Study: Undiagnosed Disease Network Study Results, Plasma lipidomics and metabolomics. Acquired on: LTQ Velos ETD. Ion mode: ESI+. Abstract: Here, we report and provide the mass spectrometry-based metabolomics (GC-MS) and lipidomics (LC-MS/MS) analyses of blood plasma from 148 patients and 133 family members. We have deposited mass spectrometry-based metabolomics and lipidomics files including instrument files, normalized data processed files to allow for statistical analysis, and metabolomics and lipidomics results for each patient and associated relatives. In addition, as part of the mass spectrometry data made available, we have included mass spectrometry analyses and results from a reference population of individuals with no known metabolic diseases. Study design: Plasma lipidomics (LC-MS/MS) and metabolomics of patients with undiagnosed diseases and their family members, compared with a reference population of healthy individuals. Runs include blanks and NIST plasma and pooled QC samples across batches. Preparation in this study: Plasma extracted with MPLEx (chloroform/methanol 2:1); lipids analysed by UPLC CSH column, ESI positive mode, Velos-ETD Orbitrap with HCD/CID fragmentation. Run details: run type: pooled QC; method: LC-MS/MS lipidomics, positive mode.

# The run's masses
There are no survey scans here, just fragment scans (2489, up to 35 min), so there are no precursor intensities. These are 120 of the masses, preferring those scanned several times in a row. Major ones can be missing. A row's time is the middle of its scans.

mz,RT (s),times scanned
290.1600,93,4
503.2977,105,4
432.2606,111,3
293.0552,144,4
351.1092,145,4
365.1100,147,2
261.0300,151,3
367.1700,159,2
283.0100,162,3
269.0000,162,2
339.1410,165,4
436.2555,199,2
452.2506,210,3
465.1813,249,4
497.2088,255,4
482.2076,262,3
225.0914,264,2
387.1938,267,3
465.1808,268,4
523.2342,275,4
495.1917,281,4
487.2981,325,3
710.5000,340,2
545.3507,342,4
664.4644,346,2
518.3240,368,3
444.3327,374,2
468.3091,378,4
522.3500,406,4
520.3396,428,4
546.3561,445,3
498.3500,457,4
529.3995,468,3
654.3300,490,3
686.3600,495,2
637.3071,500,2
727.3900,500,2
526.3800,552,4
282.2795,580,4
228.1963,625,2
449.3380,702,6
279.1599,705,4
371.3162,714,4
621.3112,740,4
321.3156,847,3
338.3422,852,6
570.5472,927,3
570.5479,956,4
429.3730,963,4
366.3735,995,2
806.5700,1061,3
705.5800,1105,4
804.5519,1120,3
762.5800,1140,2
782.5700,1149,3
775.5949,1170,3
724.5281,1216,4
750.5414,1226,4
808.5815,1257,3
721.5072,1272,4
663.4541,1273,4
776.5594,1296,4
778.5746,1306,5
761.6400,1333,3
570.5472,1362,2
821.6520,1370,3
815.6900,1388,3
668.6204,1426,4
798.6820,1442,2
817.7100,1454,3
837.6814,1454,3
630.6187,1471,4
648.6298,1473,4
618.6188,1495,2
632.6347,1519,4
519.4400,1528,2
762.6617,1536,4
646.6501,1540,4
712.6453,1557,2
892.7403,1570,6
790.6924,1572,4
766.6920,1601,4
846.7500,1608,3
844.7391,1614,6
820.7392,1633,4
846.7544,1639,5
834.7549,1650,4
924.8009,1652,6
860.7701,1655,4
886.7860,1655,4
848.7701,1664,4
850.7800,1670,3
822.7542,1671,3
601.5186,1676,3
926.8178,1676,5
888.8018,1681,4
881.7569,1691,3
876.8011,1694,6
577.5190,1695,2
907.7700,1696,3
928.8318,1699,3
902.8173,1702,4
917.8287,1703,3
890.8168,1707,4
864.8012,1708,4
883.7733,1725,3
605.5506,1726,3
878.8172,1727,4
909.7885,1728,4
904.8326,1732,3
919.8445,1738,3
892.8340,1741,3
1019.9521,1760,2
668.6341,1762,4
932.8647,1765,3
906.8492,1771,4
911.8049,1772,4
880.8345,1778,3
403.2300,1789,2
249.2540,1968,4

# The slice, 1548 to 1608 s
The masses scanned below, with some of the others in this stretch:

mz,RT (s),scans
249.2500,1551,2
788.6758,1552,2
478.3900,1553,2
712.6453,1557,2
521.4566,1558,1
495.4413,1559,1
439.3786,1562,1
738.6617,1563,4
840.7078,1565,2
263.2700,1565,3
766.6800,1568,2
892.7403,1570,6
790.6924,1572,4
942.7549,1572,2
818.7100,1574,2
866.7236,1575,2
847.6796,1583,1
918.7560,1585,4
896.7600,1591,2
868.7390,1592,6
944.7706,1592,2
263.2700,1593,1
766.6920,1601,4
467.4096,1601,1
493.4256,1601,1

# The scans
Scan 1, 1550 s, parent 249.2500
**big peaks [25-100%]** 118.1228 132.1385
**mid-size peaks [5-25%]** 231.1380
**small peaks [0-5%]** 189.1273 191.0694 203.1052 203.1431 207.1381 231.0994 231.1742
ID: No confident match or formula.

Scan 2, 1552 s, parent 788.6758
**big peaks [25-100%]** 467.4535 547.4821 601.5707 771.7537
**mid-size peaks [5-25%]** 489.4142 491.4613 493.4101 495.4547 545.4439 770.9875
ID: Best ion formula, uncertain: C49H90NO6+.

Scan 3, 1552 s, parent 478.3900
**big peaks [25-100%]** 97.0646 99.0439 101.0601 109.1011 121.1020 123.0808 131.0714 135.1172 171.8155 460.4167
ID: Ion formula C29H52NO4+; adduct and structure open. Confidence 0.91.
Fragment ions: m/z 135.1172 C10H15+; m/z 131.0714 C6H11O3+; m/z 123.0808 C8H11O+; m/z 121.1020 C9H13+; m/z 109.1011 C8H13+; m/z 101.0601 C5H9O2+; m/z 99.0439 C5H7O2+; m/z 97.0646 C6H9O+

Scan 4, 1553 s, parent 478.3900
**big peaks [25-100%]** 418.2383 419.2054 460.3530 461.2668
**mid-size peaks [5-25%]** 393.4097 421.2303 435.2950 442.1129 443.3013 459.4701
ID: Best ion formula, uncertain: C29H52NO4+. A better scan would help confirm this.

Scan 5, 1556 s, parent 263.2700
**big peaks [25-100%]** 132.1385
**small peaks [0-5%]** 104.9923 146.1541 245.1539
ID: Best ion formula, uncertain: C14H35N2O2+. Confidence 0.74.
Fragment ions: m/z 132.1385 C7H18NO+

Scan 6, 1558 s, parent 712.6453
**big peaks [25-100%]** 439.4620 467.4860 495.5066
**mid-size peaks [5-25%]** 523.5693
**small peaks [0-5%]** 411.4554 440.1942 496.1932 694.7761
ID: Best ion formula, uncertain: C43H86NO6+. A better scan would help confirm this.

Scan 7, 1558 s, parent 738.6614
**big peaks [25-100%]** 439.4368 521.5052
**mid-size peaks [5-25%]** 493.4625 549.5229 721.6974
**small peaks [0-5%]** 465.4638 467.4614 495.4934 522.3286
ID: Ion formula C45H88NO6+; adduct and structure open. A better scan would help confirm this.

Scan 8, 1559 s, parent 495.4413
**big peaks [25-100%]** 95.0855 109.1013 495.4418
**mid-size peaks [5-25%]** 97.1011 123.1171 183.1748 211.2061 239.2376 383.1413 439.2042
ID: Best ion formula, uncertain: C31H59O4+.
Fragment ions: m/z 495.4418 C31H59O4+ (precursor); m/z 239.2376 C16H31O+; m/z 211.2061 C14H27O+; m/z 183.1748 C12H23O+; m/z 123.1171 C9H15+; m/z 109.1013 C8H13+; m/z 97.1011 C7H13+; m/z 95.0855 C7H11+

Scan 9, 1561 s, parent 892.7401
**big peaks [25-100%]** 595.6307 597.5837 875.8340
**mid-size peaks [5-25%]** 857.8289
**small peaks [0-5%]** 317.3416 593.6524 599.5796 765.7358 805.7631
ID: Best ion formula, uncertain: C57H98NO6+. Much of the strong signal is not assigned to this ion.

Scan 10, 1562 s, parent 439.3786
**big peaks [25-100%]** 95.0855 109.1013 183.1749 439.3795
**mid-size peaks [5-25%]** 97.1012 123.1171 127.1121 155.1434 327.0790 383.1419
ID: Best ion formula, uncertain: C27H51O4+. Confidence 0.80.
Fragment ions: m/z 439.3795 C27H51O4+ (precursor); m/z 183.1749 C12H23O+; m/z 155.1434 C10H19O+; m/z 127.1121 C8H15O+; m/z 123.1171 C9H15+; m/z 109.1013 C8H13+; m/z 97.1012 C7H13+; m/z 95.0855 C7H11+

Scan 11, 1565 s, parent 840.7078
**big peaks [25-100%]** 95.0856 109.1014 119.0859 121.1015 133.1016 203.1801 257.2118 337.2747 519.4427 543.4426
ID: Level 3: TG 50:6 | C53H90O6 | [M+NH4]+. Sum composition; the individual chains are not resolved.
Fragment ions: m/z 543.4426 C35H59O4+; m/z 519.4427 C33H59O4+; m/z 337.2747 C21H37O3+; m/z 257.2118 C15H29O3+; m/z 203.1801 C15H23+; m/z 133.1016 C10H13+; m/z 121.1015 C9H13+; m/z 119.0859 C9H11+; m/z 109.1014 C8H13+; m/z 95.0856 C7H11+

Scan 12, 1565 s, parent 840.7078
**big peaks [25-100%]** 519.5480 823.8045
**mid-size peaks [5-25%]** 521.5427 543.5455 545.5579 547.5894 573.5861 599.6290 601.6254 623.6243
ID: Best ion formula, uncertain: C53H94NO6+.

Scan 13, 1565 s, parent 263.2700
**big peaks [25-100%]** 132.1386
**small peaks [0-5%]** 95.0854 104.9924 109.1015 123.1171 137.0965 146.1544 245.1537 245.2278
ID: Best ion formula, uncertain: C14H35N2O2+. Confidence 0.74.
Fragment ions: m/z 132.1386 C7H18NO+

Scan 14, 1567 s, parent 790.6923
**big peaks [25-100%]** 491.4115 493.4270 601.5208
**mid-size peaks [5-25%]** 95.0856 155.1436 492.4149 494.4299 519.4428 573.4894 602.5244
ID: triacylglycerol; TG 46:3; C49H88O6; [M+NH4]+.
Fragment ions: m/z 601.5208 C39H69O4+; m/z 573.4894 C37H65O4+; m/z 519.4428 C33H59O4+; m/z 493.4270 C31H57O4+; m/z 491.4115 C31H55O4+; m/z 155.1436 C10H19O+; m/z 95.0856 C7H11+

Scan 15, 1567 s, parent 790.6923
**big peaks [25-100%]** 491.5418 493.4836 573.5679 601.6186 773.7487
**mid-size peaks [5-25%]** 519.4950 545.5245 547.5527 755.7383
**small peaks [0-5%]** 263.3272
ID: Best ion formula, uncertain: C49H92NO6+. Confidence 0.61.

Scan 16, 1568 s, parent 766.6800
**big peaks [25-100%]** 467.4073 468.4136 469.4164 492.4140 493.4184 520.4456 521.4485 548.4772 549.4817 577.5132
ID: Best ion formula, uncertain: C47H90NO6+. The selected precursor is its M+2 isotope peak.

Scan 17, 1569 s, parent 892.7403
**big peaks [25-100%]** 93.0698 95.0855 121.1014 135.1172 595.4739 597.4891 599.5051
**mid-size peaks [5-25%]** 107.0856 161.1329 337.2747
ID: [M+NH4]+ of TG 54:8, C57H94O6 (rule-based lipid annotation).
Fragment ions: m/z 599.5051 C39H67O4+; m/z 597.4891 C39H65O4+; m/z 595.4739 C39H63O4+; m/z 337.2747 C21H37O3+; m/z 161.1329 C12H17+; m/z 135.1172 C10H15+; m/z 121.1014 C9H13+; m/z 107.0856 C8H11+; m/z 95.0855 C7H11+; m/z 93.0698 C7H9+

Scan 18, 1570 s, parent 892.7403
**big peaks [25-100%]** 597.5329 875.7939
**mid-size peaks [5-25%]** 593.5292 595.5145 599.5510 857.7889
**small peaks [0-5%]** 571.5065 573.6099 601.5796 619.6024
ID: Best ion formula, uncertain: C57H98NO6+. Much of the strong signal is not assigned to this ion.

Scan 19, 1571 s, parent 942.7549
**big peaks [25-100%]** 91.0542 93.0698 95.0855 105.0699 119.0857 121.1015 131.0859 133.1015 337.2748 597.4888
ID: [M+NH4]+ of TG 58:11, C61H96O6 (rule-based lipid annotation).
Fragment ions: m/z 597.4888 C39H65O4+; m/z 337.2748 C21H37O3+; m/z 133.1015 C10H13+; m/z 131.0859 C10H11+; m/z 121.1015 C9H13+; m/z 119.0857 C9H11+; m/z 105.0699 C8H9+; m/z 95.0855 C7H11+; m/z 93.0698 C7H9+; m/z 91.0542 C7H7+

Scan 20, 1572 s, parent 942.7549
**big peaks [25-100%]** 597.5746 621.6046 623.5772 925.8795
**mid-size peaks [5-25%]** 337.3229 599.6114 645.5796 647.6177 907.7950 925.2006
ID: Best ion formula, uncertain: C61H100NO6+. A better scan would help confirm this. Confidence 0.88.
Fragment ions: m/z 645.5796 C42H77O4+; m/z 623.5772 C43H75O2+; m/z 599.6114 C42H79O+

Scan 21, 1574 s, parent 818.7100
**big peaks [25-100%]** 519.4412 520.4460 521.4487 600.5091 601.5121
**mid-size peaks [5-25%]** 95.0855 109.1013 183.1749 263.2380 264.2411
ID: Small ions: 109.1013 C8H13+, 95.0855 C7H11+.

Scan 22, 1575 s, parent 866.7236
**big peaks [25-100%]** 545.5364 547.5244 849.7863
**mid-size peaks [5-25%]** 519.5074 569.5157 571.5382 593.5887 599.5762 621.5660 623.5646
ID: Best ion formula, uncertain: C55H96NO6+.

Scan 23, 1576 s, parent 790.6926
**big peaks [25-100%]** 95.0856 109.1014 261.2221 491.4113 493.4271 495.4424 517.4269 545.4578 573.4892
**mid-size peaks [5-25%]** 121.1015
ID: triacylglycerol; TG 46:3; C49H88O6; [M+NH4]+.
Fragment ions: m/z 573.4892 C37H65O4+; m/z 545.4578 C35H61O4+; m/z 517.4269 C33H57O4+; m/z 495.4424 C31H59O4+; m/z 493.4271 C31H57O4+; m/z 491.4113 C31H55O4+; m/z 261.2221 C18H29O+; m/z 121.1015 C9H13+; m/z 109.1014 C8H13+; m/z 95.0856 C7H11+

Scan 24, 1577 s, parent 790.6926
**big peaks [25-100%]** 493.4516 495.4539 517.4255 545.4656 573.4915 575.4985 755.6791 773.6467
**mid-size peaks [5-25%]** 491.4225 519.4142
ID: Ion formula C49H92NO6+; adduct and structure open.

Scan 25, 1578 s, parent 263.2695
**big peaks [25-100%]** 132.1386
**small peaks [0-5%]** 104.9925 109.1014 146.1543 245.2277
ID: Best ion formula, uncertain: C14H35N2O2+. Confidence 0.74.
Fragment ions: m/z 132.1386 C7H18NO+

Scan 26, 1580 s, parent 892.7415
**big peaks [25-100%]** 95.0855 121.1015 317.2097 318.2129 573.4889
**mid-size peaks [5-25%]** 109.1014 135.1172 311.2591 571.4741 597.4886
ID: Ion formula C57H98NO6+; adduct and structure open. Confidence 0.91. Class: Glycerolipids.
Fragment ions: m/z 597.4886 C39H65O4+; m/z 573.4889 C37H65O4+; m/z 571.4741 C37H63O4+; m/z 311.2591 C19H35O3+; m/z 135.1172 C10H15+; m/z 121.1015 C9H13+; m/z 109.1014 C8H13+; m/z 95.0855 C7H11+

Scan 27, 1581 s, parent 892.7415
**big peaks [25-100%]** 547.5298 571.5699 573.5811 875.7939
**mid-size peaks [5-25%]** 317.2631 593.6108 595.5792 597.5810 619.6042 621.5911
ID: Ion formula C57H98NO6+; adduct and structure open. A better scan would help confirm this.

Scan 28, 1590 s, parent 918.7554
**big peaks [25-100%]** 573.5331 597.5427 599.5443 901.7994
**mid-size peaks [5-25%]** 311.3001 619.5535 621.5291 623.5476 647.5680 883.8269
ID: Best ion formula, uncertain: C59H100NO6+. Confidence 0.76.
Fragment ions: m/z 647.5680 C44H73NO2+•; m/z 599.5443 C43H69N+•; m/z 597.5427 C44H69+

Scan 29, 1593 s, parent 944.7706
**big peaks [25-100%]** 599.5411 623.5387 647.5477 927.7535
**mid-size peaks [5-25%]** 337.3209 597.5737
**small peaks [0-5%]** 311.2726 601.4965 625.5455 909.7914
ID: Ion formula C61H102NO6+; adduct and structure open. A better scan would help confirm this. Confidence 0.93.
Fragment ions: m/z 647.5477 C40H73NO5+•; m/z 623.5387 C42H71O3+; m/z 601.4965 C42H65O2+; m/z 599.5411 C40H71O3+

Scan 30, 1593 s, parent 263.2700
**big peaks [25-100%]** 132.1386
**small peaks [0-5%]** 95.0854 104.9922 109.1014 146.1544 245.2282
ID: Best ion formula, uncertain: C14H35N2O2+. A better scan would help confirm this. Confidence 0.70.
Fragment ions: m/z 132.1386 C7H18NO+

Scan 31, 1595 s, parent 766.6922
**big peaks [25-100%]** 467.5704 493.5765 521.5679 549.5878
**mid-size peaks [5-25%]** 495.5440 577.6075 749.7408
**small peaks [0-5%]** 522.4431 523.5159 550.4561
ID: Best ion formula, uncertain: C47H92NO6+. A better scan would help confirm this.

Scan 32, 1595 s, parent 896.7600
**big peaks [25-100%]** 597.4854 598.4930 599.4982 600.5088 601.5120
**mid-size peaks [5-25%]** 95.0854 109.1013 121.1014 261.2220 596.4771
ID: Best ion formula, uncertain: C57H100NO6+. The selected precursor is its M+2 isotope peak.

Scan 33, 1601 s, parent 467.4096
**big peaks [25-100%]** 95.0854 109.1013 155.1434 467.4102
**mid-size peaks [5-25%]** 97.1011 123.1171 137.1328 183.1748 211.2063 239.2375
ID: Best ion formula, uncertain: C29H55O4+.
Fragment ions: m/z 467.4102 C29H55O4+ (precursor); m/z 239.2375 C16H31O+; m/z 211.2063 C14H27O+; m/z 183.1748 C12H23O+; m/z 155.1434 C10H19O+; m/z 137.1328 C10H17+; m/z 123.1171 C9H15+; m/z 109.1013 C8H13+; m/z 97.1011 C7H13+; m/z 95.0854 C7H11+

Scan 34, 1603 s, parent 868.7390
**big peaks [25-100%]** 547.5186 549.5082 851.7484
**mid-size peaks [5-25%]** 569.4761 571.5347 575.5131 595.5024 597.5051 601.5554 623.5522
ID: Best ion formula, uncertain: C55H98NO6+.

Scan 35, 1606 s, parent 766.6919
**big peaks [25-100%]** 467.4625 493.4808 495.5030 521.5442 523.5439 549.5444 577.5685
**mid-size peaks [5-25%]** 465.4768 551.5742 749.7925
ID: Best ion formula, uncertain: C47H92NO6+. A better scan would help confirm this.

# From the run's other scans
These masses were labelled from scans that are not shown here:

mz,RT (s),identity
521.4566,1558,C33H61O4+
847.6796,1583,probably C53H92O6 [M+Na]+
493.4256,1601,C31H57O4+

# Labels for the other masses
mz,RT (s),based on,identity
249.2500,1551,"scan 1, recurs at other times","unlabelled (perhaps background, or a peak's tail)"
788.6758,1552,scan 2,tentatively C49H90NO6+
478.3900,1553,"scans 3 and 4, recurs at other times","C29H52NO4+ (perhaps background, or a peak's tail)"
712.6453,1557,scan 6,tentatively C43H86NO6+
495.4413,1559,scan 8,tentatively C31H59O4+
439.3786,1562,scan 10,tentatively C27H51O4+
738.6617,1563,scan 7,probably C45H88NO6+
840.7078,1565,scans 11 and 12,"TG 50:6, C53H90O6 [M+NH4]+"
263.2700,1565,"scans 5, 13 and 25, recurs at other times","tentatively C14H35N2O2+ (perhaps background, or a peak's tail)"
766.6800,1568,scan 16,perhaps an isotope peak of C47H90NO6+
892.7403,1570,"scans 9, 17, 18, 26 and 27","TG 54:8, C57H94O6 [M+NH4]+"
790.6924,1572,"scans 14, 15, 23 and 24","TG 46:3, C49H88O6 [M+NH4]+"
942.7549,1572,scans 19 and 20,"TG 58:11, C61H96O6 [M+NH4]+"
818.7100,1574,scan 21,unlabelled
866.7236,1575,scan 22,tentatively C55H96NO6+
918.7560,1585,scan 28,tentatively C59H100NO6+
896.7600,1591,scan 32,perhaps an isotope peak of C57H100NO6+
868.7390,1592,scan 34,tentatively C55H98NO6+
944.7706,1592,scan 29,probably C61H102NO6+
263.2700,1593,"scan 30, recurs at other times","tentatively C14H35N2O2+ (perhaps background, or a peak's tail)"
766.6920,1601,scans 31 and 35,tentatively C47H92NO6+
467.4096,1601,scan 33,tentatively C29H55O4+